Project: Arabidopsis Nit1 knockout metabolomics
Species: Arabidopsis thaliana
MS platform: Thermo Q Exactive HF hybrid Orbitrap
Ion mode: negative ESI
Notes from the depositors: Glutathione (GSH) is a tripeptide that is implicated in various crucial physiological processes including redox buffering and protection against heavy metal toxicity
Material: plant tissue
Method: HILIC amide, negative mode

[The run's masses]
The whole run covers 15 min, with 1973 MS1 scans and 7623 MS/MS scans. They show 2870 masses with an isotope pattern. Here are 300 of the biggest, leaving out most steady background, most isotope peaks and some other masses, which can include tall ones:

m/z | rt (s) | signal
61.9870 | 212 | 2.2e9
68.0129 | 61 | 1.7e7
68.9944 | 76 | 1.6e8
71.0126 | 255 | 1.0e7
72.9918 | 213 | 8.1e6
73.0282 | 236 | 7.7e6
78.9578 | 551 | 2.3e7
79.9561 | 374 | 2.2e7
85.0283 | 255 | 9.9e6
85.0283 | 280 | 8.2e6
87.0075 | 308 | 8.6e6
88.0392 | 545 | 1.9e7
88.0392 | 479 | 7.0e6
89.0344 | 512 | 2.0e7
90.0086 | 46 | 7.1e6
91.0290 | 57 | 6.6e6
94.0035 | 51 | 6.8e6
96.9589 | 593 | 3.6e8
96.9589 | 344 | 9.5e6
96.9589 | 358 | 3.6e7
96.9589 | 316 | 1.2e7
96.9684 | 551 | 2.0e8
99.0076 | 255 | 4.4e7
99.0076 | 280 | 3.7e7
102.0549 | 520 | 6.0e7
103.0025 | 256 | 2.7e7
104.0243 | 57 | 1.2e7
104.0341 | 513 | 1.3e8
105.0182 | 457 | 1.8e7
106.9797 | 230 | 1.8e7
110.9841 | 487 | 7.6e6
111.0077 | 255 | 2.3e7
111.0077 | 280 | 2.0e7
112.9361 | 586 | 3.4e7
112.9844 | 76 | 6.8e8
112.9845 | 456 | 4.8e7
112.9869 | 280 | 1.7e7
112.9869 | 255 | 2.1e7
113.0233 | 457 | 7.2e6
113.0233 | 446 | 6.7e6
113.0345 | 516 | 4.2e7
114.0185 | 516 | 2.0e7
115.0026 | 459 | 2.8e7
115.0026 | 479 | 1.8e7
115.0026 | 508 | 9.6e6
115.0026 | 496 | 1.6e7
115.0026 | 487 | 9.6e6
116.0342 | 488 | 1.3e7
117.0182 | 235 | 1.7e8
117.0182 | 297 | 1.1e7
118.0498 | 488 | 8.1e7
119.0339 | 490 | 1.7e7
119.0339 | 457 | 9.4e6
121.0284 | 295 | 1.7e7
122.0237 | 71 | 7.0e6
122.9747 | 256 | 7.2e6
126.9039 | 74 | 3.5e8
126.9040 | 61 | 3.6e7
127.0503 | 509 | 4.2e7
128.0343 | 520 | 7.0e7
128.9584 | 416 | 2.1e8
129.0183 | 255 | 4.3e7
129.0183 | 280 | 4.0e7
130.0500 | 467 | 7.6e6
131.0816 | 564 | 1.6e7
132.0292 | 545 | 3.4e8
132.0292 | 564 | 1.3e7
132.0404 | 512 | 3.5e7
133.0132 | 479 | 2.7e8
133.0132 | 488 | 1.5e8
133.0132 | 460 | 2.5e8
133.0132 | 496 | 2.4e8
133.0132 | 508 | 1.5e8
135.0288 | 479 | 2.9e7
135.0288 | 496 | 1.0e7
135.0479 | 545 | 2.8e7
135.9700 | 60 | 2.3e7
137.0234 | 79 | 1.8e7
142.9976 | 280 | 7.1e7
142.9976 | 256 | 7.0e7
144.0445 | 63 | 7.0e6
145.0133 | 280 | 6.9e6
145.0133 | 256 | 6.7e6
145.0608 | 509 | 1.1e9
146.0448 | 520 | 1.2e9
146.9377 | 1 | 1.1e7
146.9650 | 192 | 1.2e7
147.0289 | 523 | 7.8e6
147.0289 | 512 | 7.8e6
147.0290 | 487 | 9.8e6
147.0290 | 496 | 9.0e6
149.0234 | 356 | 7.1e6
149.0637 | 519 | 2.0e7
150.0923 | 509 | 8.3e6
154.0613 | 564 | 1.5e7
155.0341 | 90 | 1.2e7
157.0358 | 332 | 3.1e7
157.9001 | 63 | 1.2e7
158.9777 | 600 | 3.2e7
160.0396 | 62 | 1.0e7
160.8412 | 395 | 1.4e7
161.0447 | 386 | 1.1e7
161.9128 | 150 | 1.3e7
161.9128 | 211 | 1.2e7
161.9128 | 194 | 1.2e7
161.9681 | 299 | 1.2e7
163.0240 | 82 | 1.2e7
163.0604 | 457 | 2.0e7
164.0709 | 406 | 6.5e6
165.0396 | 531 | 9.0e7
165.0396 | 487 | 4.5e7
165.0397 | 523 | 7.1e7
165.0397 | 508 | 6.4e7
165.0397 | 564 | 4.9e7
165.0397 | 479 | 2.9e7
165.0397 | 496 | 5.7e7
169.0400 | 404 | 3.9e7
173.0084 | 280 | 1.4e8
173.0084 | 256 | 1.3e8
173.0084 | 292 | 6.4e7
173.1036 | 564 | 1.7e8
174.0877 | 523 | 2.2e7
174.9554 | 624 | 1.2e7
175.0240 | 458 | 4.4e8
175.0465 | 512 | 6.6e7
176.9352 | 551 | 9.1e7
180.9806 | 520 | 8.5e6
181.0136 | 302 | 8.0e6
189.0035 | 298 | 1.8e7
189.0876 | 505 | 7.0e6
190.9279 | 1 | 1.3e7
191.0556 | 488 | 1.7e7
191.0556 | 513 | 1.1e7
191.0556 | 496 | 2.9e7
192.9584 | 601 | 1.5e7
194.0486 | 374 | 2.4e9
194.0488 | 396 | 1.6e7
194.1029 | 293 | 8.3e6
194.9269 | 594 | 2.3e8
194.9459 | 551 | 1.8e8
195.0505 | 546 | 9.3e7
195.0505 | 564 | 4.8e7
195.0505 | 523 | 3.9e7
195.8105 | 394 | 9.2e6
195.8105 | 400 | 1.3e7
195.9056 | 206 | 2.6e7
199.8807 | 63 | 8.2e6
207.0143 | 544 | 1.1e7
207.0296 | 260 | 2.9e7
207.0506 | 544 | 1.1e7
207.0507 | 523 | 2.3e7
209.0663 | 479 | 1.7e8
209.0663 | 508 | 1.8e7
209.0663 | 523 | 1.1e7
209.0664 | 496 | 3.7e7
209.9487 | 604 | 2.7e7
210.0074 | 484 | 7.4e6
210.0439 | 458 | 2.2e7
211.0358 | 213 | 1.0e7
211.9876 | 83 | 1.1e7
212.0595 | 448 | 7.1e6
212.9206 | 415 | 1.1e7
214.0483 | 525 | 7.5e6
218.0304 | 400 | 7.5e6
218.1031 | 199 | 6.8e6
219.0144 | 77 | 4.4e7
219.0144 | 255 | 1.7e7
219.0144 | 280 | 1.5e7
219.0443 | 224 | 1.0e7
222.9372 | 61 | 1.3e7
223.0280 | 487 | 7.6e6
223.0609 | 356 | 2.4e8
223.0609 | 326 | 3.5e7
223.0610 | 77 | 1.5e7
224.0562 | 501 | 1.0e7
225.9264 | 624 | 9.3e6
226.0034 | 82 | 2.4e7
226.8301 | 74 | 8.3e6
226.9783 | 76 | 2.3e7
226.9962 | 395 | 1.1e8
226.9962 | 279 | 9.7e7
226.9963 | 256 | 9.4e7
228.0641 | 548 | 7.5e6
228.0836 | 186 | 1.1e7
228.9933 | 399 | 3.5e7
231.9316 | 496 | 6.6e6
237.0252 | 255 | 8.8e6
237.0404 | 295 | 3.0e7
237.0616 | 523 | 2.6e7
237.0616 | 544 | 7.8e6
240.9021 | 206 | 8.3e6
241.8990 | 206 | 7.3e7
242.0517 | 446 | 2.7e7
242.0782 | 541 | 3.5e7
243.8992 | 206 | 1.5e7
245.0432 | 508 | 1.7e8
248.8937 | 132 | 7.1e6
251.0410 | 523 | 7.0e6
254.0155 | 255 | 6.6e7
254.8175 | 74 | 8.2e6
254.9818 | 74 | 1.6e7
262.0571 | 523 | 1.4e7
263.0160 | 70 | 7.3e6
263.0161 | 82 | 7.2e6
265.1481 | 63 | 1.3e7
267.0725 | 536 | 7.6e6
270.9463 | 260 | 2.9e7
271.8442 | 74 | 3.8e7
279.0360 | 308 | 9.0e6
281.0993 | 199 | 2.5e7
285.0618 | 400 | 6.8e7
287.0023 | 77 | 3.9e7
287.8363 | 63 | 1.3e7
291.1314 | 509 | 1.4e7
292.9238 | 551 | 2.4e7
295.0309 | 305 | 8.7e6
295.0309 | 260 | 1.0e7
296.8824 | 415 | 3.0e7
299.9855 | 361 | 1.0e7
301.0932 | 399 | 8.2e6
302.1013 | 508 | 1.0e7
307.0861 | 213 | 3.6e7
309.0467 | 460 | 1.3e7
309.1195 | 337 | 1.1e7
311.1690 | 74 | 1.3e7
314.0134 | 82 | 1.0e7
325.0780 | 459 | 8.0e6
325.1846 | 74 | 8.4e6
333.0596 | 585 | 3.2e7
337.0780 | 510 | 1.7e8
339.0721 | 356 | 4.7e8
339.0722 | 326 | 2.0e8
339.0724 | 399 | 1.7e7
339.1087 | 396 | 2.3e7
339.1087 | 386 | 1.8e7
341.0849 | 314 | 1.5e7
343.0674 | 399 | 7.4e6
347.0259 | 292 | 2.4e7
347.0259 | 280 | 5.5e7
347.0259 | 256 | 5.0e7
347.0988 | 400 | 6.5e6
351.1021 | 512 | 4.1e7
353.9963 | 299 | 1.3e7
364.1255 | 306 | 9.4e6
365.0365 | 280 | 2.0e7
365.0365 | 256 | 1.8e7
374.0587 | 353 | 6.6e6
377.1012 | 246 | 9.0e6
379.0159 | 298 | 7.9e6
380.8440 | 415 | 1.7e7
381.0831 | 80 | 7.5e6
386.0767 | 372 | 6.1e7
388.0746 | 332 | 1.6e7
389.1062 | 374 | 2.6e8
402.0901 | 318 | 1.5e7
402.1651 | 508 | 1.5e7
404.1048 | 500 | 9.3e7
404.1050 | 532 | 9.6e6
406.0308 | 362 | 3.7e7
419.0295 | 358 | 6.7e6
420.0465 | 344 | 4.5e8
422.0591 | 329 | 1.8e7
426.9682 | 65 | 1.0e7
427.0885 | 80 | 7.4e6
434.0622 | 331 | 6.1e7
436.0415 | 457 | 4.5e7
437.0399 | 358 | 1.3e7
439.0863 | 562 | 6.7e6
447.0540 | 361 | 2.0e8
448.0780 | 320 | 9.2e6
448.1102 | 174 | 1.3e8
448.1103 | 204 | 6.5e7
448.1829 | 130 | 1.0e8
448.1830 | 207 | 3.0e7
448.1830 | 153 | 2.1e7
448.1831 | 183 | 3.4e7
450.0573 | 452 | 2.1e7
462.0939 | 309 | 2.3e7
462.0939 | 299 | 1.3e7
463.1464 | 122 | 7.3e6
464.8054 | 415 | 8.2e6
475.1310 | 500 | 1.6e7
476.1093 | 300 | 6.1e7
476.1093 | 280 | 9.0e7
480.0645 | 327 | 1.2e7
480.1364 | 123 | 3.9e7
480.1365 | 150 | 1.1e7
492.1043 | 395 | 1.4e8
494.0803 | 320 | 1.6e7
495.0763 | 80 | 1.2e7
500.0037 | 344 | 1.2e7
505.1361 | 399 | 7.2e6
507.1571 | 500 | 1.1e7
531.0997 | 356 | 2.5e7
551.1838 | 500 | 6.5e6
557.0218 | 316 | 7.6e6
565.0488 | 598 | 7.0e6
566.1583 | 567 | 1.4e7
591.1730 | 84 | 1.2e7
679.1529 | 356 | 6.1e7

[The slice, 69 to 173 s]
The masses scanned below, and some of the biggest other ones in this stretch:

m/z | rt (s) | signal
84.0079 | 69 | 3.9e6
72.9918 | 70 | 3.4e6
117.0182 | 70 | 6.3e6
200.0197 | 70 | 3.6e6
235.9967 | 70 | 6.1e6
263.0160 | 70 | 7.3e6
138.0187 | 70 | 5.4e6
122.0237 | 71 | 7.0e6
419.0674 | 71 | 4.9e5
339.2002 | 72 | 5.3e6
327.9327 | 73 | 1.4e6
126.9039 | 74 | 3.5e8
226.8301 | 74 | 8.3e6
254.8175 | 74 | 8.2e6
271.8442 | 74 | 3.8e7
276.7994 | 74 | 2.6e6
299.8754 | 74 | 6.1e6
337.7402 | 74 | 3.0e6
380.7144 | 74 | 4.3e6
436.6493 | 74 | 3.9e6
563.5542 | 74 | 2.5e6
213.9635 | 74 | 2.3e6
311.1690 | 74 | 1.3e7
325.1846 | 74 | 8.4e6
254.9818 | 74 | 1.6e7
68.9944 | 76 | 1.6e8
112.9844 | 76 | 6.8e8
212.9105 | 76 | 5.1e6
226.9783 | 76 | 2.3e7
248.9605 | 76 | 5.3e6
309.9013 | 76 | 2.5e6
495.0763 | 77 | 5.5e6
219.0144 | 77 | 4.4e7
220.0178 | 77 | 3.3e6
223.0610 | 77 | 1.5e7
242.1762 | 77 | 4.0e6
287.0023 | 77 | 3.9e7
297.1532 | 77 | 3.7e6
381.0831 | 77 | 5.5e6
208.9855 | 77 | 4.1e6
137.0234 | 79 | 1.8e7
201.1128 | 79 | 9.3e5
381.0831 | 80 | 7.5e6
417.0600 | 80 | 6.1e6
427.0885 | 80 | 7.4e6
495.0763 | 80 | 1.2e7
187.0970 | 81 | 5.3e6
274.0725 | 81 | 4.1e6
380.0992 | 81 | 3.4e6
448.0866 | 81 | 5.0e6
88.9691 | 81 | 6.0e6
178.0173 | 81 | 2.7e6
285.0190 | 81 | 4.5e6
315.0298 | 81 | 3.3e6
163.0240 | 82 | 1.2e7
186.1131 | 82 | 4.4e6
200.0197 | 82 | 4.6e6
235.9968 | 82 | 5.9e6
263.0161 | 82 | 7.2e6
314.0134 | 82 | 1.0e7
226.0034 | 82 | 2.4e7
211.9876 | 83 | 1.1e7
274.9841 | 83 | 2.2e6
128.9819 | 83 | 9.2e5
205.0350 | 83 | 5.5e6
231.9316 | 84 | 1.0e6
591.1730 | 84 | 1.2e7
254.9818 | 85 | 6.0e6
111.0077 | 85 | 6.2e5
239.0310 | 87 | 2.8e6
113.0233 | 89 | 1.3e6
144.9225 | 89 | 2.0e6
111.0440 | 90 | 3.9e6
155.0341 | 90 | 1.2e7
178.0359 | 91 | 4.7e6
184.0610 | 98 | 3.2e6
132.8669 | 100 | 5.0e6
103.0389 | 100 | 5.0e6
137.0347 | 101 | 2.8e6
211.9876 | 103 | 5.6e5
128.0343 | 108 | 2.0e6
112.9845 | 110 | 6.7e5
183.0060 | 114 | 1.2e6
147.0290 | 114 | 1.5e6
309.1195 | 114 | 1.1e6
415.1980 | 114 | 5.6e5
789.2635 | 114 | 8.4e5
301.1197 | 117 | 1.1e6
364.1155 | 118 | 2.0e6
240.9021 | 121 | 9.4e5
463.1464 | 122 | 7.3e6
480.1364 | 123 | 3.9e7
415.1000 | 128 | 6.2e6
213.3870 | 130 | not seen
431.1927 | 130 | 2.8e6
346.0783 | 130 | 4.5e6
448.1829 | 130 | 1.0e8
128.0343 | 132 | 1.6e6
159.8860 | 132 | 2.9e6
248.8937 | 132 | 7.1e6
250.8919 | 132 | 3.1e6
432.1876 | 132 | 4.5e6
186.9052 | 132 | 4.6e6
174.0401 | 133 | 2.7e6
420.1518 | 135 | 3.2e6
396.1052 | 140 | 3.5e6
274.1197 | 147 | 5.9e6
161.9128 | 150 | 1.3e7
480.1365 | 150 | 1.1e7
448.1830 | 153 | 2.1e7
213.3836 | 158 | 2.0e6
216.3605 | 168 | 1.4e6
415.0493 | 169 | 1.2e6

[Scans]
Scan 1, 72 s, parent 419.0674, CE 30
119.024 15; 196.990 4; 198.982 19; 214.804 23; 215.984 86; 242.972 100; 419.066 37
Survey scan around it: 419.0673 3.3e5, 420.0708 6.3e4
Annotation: Likely inorganic or metal-containing ion. (p = 0.80)

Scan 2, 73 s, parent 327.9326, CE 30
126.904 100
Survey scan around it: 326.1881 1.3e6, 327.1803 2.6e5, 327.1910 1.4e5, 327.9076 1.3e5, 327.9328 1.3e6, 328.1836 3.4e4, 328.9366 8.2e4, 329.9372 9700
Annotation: Likely inorganic or metal-containing ion. (p = 0.65)

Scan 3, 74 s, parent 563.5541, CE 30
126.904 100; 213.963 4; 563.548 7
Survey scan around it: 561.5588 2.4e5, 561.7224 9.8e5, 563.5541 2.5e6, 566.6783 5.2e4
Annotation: Likely inorganic or metal-containing ion. (p = 0.65)

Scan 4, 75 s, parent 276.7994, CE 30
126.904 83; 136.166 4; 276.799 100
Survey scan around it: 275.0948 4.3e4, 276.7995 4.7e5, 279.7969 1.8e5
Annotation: Likely inorganic or metal-containing ion. (p = 0.65)

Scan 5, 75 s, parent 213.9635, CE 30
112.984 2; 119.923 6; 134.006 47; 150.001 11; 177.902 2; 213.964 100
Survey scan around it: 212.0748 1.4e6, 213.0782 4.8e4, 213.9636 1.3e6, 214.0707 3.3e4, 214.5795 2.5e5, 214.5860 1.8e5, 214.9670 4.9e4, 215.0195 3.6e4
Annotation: [M-H]- of C7H5NO3S2; best candidate, uncertain: 2-Benzothiazolesulfonic acid, O=S(=O)(O)c1nc2ccccc2s1. (p = 0.60).
Possible structures for C7H5NO3S2 [M-H]- (probability): 2-Benzothiazolesulfonic acid, O=S(=O)(O)c1nc2ccccc2s1 (0.60); none of these (0.40)
Peaks: 134.006: C7H4NS- loss of SO3; 150.001: C7H4NOS- loss of O2S; 213.964: C7H4NO3S2- (precursor)

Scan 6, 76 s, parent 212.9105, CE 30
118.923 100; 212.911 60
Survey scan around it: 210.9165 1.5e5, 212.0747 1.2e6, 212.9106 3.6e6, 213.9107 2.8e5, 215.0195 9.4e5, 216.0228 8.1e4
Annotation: Likely inorganic or metal-containing ion. (p = 0.80)

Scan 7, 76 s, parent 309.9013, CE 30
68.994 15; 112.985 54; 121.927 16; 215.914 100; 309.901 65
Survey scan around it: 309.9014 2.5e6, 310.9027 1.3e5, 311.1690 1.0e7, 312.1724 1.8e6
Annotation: Likely inorganic or metal-containing ion. (p = 0.80)

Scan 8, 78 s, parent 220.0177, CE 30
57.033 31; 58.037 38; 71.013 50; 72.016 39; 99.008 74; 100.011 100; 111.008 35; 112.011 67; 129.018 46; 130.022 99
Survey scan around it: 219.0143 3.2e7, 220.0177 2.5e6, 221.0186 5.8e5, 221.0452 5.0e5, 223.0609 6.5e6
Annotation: Composition C7H7O8-; not identified further. What was isolated is the M+1 isotope of that ion.

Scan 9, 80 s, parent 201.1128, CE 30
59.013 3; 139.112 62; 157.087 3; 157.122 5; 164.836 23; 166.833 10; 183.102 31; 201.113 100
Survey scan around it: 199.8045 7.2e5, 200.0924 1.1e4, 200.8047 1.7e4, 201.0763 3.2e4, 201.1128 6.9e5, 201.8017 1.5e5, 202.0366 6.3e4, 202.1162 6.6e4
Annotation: Likely Sebacic acid, O=C(O)CCCCCCCCC(=O)O (C10H18O4, [M-H]-). (p = 0.78).
Possible structures for C10H18O4 [M-H]- (probability): Sebacic acid, O=C(O)CCCCCCCCC(=O)O (0.78); none of these (0.22)
Peaks: 59.013: C2H3O2- acetate or sugar cross-ring ion; 139.112: C9H15O- loss of CH2O3; 157.087: C8H13O3- loss of C2H4O; 157.122: C9H17O2- loss of CO2; 183.102: C10H15O3- loss of H2O; 201.113: C10H17O4- (precursor)

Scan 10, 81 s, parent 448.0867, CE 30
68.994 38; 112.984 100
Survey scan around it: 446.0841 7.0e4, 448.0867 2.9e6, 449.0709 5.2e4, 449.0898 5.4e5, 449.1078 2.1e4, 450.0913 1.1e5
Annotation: Tentative composition C18H17F3NO9-. This ion alone may not settle the call. (p = 0.72).
Peaks: 68.994: CF3-; 112.984: C2F3O2-

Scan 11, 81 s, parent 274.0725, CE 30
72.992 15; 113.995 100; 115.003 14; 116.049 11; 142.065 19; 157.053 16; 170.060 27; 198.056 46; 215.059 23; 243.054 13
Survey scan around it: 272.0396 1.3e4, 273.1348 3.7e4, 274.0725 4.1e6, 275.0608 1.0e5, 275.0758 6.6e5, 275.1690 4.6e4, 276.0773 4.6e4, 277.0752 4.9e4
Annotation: C14H12NO5-; most likely C14H13NO5 as [M-H]-. No structure assigned. (p = 0.89).
Peaks: 72.992: C2HO3-; 113.995: C4H2O4-•; 115.003: C4H3O4- loss of C10H9NO; 116.049: C8H6N- loss of C6H6O5; 142.065: C10H8N- loss of C4H4O5; 157.053: C10H7NO-•; 170.060: C11H8NO- loss of C3H4O4; 198.056: C12H8NO2- loss of C2H4O3

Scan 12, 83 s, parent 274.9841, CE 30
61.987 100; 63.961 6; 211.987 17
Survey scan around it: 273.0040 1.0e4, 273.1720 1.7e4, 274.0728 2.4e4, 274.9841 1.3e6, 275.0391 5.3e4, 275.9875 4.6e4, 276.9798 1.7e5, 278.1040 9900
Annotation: Likely inorganic or metal-containing ion. (p = 0.80)

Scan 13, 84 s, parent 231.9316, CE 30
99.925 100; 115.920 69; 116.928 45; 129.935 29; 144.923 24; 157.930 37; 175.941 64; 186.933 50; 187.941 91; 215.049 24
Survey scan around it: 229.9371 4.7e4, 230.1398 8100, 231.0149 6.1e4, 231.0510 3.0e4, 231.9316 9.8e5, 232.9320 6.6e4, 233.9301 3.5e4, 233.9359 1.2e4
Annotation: Likely inorganic or metal-containing ion. (p = 0.80)

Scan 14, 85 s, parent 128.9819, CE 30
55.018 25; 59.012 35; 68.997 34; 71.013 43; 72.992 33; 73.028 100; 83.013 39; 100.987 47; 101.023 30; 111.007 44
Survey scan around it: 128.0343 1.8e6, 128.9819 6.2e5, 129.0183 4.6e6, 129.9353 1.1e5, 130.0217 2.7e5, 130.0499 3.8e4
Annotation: Composition C4HO5-; not identified further. Some main peaks are unassigned, so the spectrum may be mixed. The spectrum may be mixed.

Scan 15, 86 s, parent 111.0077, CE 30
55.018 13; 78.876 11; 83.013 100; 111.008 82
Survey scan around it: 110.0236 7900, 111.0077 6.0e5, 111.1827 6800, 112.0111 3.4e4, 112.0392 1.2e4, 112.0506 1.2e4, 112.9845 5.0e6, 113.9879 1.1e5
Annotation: C5H3O3-; most likely C5H4O3 as [M-H]-. No structure assigned. (p = 0.84).
Peaks: 55.018: C3H3O- loss of C2O2; 83.013: C4H3O2- loss of CO; 111.008: C5H3O3- (precursor)

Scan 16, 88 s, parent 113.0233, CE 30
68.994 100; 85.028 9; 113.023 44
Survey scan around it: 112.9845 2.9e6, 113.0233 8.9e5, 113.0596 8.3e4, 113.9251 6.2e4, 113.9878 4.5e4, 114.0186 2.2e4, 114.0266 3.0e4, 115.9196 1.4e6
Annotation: C5H5O3-; most likely C5H6O3 as [M-H]-. No structure assigned. Some main peaks are unassigned, so the spectrum may be mixed. The spectrum may be mixed.

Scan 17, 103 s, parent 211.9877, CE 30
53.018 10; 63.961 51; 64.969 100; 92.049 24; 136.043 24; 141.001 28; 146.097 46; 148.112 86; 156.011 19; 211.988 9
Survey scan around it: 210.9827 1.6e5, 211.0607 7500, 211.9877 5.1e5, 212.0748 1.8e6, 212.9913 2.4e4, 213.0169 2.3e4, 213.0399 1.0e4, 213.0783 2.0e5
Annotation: No annotation. The spectrum may be mixed.

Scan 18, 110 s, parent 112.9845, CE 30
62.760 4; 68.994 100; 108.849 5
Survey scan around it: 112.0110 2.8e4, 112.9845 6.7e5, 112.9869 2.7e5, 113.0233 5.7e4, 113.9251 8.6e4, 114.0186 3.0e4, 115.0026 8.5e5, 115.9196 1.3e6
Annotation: Tentatively Trifluoroacetic acid, O=C(O)C(F)(F)F or a related isomer (C2HF3O2, [M-H]-). (p = 0.52).
Possible structures for C2HF3O2 [M-H]- (probability): Trifluoroacetic acid, O=C(O)C(F)(F)F (0.48); none of these (0.52)
Peaks: 68.994: CF3- loss of CO2

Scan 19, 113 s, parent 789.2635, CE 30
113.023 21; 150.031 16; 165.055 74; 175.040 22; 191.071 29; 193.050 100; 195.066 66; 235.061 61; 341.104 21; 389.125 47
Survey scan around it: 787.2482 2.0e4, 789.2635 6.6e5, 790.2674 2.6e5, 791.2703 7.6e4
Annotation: Small ions: 113.023 C5H5O3-. Commonly read as 113.023 (hexuronic acid or hexose fragment), though other structures fit.

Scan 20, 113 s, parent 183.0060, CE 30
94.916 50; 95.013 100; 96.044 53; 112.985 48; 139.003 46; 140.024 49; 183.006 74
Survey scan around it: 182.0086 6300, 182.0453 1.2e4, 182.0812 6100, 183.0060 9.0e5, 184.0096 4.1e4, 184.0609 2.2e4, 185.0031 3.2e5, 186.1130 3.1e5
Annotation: Tentative composition C5H8ClO5-. This ion alone may not settle the call.

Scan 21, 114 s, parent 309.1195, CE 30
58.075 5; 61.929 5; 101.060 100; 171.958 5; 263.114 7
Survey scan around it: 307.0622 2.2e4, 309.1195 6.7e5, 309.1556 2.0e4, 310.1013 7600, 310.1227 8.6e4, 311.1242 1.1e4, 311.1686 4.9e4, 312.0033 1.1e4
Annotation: Tentative composition C12H21O9-. (p = 0.84).
Peaks: 101.060: C5H9O2-

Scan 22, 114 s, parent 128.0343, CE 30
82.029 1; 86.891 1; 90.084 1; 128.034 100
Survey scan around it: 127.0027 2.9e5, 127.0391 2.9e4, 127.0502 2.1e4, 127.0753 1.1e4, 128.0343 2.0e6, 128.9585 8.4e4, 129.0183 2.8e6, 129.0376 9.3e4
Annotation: Composition C5H6NO3-; not identified further. This scan alone may not settle the call.

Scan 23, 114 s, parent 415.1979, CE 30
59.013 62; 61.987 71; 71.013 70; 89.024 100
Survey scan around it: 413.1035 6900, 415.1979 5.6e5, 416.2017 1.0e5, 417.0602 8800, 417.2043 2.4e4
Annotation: Composition C20H31O9-; not identified further. This scan alone may not settle the call. (p = 0.98).
Peaks: 59.013: C2H3O2-; 71.013: C3H3O2-; 89.024: C3H5O3-

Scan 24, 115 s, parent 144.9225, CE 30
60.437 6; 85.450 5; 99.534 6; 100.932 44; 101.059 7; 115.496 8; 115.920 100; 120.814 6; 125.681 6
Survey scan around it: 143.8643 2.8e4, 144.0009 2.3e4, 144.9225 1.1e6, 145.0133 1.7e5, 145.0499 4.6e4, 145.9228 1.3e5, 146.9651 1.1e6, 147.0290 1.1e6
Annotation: Likely inorganic or metal-containing ion. (p = 0.80)

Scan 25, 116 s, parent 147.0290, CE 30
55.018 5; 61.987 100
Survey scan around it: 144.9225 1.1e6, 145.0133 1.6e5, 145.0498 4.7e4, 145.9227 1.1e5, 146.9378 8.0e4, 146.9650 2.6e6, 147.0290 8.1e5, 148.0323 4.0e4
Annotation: Tentative composition C5H7O5-. This scan alone may not settle the call. Some main peaks are unassigned, so the spectrum may be mixed. The spectrum may be mixed.

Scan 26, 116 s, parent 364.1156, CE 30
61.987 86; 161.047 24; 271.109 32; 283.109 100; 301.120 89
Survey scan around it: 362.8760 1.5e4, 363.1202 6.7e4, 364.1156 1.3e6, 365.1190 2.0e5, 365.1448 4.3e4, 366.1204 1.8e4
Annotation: Formula candidates: C14H23NO8P-, score 0.48.

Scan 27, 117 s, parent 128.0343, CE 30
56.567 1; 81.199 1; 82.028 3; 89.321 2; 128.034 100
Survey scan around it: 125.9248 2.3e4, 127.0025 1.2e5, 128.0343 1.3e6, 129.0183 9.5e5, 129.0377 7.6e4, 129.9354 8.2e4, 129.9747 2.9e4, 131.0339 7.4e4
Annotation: Composition C5H6NO3-; not identified further. This scan alone may not settle the call.

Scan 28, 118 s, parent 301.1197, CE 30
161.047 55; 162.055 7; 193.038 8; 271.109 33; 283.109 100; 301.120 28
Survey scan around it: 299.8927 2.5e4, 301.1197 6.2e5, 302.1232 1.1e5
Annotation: Tentative composition C16H17N2O4-.

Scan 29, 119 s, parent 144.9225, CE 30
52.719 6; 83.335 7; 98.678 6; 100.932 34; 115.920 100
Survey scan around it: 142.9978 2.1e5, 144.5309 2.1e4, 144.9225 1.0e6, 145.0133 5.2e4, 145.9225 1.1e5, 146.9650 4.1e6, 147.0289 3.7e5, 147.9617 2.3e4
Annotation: Likely inorganic or metal-containing ion. (p = 0.80)

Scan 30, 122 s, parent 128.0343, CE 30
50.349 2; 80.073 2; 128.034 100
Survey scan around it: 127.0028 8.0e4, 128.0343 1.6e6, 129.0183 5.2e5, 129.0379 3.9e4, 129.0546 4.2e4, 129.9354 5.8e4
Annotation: Tentative composition C5H6NO3-. This scan alone may not settle the call.

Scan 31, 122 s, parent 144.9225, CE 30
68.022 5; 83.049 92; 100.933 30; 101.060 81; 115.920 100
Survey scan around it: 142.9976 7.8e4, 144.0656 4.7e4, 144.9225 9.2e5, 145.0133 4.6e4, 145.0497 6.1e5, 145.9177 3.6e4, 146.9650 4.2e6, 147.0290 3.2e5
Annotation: Likely inorganic or metal-containing ion. This scan alone may not settle the call. (p = 0.66)

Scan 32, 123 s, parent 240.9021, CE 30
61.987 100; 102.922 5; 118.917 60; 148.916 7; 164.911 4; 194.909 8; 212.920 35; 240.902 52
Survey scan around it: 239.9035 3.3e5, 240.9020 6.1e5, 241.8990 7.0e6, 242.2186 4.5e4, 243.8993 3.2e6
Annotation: Likely inorganic or metal-containing ion. (p = 0.80)

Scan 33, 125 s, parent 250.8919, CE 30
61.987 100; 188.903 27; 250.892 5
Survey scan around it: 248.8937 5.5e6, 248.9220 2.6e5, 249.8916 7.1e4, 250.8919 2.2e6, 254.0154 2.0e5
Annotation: Likely inorganic or metal-containing ion. (p = 0.80)

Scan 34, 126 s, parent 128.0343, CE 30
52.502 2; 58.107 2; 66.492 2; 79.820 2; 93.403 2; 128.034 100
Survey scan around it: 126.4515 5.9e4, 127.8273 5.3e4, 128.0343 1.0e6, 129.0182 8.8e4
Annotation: Tentative composition C5H6NO3-. This scan alone may not settle the call.

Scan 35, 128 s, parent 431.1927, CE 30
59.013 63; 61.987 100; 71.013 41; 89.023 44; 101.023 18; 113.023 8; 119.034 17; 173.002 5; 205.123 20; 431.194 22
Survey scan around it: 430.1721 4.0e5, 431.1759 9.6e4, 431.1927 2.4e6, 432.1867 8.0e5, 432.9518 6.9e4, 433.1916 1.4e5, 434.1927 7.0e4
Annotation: Composition C20H31O10-; not identified further. (p = 0.99).
Peaks: 59.013: C2H3O2-; 71.013: C3H3O2-; 89.023: C3H5O3-; 101.023: C4H5O3-; 113.023: C5H5O3-; 119.034: C4H7O4-; 205.123: C13H17O2-

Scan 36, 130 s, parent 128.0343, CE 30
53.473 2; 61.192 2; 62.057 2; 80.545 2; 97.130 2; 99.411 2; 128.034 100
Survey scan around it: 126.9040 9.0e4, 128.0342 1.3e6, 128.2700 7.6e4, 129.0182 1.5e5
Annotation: Tentative composition C5H6NO3-. This scan alone may not settle the call.

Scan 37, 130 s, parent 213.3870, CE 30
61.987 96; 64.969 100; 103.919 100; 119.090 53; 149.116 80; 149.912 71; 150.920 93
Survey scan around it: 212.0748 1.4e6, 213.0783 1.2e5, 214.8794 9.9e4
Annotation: Likely inorganic or metal-containing ion. (p = 0.80)

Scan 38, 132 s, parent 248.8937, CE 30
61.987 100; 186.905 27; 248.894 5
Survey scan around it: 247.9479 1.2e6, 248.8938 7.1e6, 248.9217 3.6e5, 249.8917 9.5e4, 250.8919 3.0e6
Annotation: Likely inorganic or metal-containing ion. (p = 0.80)

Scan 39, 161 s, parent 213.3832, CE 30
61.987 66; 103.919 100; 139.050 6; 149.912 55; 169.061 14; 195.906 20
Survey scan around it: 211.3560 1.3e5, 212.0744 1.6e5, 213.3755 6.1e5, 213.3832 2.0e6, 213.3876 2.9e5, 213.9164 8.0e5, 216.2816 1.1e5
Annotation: Likely inorganic or metal-containing ion. (p = 0.80)

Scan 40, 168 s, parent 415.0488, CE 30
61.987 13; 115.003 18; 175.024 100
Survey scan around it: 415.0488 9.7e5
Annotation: Small ions: 115.003 C4H3O4-. Formula candidates: C11H15N2O15-, score 0.19.

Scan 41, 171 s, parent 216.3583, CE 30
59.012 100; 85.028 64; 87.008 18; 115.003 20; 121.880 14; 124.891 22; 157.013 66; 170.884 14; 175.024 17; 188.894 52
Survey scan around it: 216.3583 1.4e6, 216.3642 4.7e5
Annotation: Unknown.

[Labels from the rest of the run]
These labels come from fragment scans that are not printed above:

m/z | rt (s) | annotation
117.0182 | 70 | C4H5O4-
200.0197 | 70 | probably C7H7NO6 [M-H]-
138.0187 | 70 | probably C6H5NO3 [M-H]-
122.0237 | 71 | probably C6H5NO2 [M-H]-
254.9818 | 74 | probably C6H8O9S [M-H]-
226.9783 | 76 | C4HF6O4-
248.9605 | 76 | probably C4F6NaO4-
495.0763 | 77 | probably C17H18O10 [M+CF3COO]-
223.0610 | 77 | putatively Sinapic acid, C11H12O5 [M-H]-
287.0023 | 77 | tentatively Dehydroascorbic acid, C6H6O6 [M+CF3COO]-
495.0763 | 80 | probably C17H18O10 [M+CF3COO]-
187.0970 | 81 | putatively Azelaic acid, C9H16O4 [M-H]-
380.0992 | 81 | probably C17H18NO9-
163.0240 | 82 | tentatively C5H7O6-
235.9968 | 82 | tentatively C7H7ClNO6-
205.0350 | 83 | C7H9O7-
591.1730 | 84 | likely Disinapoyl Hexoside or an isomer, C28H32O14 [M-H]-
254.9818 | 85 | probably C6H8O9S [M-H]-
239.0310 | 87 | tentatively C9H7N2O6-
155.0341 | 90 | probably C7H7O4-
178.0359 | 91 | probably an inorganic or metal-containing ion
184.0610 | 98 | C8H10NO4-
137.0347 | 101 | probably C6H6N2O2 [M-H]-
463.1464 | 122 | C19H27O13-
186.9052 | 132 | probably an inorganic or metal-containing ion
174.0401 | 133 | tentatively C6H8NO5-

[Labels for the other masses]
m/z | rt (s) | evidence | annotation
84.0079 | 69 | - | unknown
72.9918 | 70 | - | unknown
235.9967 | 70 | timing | probably [M+Cl]- of the molecule that gives 200.0197 (C7H7NO6)
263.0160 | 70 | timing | probably [M+NO3]- of the molecule that gives 200.0197 (C7H7NO6)
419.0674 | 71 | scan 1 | probably an inorganic or metal-containing ion
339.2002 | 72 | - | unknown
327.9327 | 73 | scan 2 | probably an inorganic or metal-containing ion
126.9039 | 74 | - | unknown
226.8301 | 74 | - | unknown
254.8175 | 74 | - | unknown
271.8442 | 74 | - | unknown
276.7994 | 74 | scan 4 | probably an inorganic or metal-containing ion
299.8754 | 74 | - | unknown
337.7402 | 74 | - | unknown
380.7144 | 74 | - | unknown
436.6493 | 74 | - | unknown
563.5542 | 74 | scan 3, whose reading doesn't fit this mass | unknown
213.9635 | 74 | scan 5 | tentatively 2-Benzothiazolesulfonic acid, C7H5NO3S2 [M-H]-, usually a lab contaminant
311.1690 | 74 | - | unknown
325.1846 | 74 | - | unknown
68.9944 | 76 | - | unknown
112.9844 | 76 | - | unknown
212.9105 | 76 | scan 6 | probably an inorganic or metal-containing ion
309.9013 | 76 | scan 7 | probably an inorganic or metal-containing ion
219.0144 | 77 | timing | probably [M+HCOO]- of the molecule that gives 287.0023 (tentatively Dehydroascorbic acid)
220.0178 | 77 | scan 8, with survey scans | probably an isotope peak of 219.0144
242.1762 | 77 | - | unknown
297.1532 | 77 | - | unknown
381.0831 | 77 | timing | probably [M-H]- of the molecule that gives 495.0763 (C17H18O10)
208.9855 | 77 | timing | probably [M+Cl]- of the molecule that gives 287.0023 (tentatively Dehydroascorbic acid)
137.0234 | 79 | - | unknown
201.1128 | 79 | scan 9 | likely Sebacic acid, C10H18O4 [M-H]-
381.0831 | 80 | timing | probably [M-H]- of the molecule that gives 495.0763 (C17H18O10)
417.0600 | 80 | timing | probably [M+Cl]- of the molecule that gives 495.0763 (C17H18O10)
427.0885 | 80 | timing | probably [M+HCOO]- of the molecule that gives 495.0763 (C17H18O10)
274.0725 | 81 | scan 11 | probably C14H13NO5 [M-H]-
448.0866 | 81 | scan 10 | tentatively C18H17F3NO9-
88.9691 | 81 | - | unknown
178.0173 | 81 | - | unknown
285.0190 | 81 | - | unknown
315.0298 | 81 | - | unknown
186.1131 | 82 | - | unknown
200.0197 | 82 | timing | probably [M-H]- of the molecule that gives 235.9968 (tentatively C7H7NO6)
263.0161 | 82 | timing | probably [M+NO3]- of the molecule that gives 235.9968 (tentatively C7H7NO6)
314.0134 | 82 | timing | probably [M+CF3COO]- of the molecule that gives 235.9968 (tentatively C7H7NO6)
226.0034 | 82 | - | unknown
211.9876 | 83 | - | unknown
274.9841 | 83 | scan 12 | probably an inorganic or metal-containing ion
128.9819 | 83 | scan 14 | probably C4HO5- (the spectrum may be mixed)
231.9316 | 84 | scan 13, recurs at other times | probably an inorganic or metal-containing ion (perhaps background, or a peak's tail)
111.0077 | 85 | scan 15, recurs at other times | probably C5H4O3 [M-H]- (perhaps background, or a peak's tail)
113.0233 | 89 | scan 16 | probably C5H6O3 [M-H]- (the spectrum may be mixed)
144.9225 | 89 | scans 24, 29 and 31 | probably an inorganic or metal-containing ion
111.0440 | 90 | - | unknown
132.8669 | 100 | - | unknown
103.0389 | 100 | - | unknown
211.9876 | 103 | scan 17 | unknown
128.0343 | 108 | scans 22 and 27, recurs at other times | probably C5H6NO3- (perhaps background, or a peak's tail)
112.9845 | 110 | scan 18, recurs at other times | tentatively Trifluoroacetic acid or an isomer, C2HF3O2 [M-H]-, usually a lab contaminant (perhaps background, or a peak's tail)
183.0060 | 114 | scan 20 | tentatively C5H8ClO5-
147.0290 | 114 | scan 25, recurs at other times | tentatively C5H7O5- (the spectrum may be mixed) (perhaps background, or a peak's tail)
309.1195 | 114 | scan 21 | tentatively C12H21O9-
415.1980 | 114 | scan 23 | probably C20H31O9-
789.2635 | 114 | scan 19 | unknown
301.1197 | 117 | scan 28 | tentatively C16H17N2O4-
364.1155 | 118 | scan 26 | unknown
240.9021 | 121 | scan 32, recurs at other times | probably an inorganic or metal-containing ion (perhaps background, or a peak's tail)
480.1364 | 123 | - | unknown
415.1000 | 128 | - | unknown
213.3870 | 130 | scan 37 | probably an inorganic or metal-containing ion (not in the survey scan, so doubtful)
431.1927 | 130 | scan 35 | C20H31O10-
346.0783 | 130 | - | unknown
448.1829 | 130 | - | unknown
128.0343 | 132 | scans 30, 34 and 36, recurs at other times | tentatively C5H6NO3- (perhaps background, or a peak's tail)
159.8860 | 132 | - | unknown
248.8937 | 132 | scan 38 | probably an inorganic or metal-containing ion
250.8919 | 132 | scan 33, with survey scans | probably an isotope peak of 248.8937
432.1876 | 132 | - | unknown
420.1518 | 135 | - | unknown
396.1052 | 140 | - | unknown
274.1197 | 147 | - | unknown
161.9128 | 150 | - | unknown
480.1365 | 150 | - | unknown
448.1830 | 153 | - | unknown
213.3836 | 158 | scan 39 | probably an inorganic or metal-containing ion
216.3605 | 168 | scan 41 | unknown
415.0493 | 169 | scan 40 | unknown

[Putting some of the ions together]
- At 70 s, 3 masses probably come from one molecule, C7H7NO6: 200.0197 [M-H]-, 235.9967 [M+Cl]- and 263.0160 [M+NO3]-.
- At 77 s, 2 masses probably come from one molecule, C17H18O10: 495.0763 [M+CF3COO]- and 381.0831 [M-H]-.
- At 77 s, 3 masses probably come from one molecule, tentatively Dehydroascorbic acid (C6H6O6): 287.0023 [M+CF3COO]-, 219.0144 [M+HCOO]- and 208.9855 [M+Cl]-.
- At 80 s, 4 masses probably come from one molecule, C17H18O10: 495.0763 [M+CF3COO]-, 381.0831 [M-H]-, 427.0885 [M+HCOO]- and 417.0600 [M+Cl]-.
- At 82 s, 4 masses probably come from one molecule, C7H7NO6: 235.9968 [M+Cl]-, 200.0197 [M-H]-, 263.0161 [M+NO3]- and 314.0134 [M+CF3COO]-.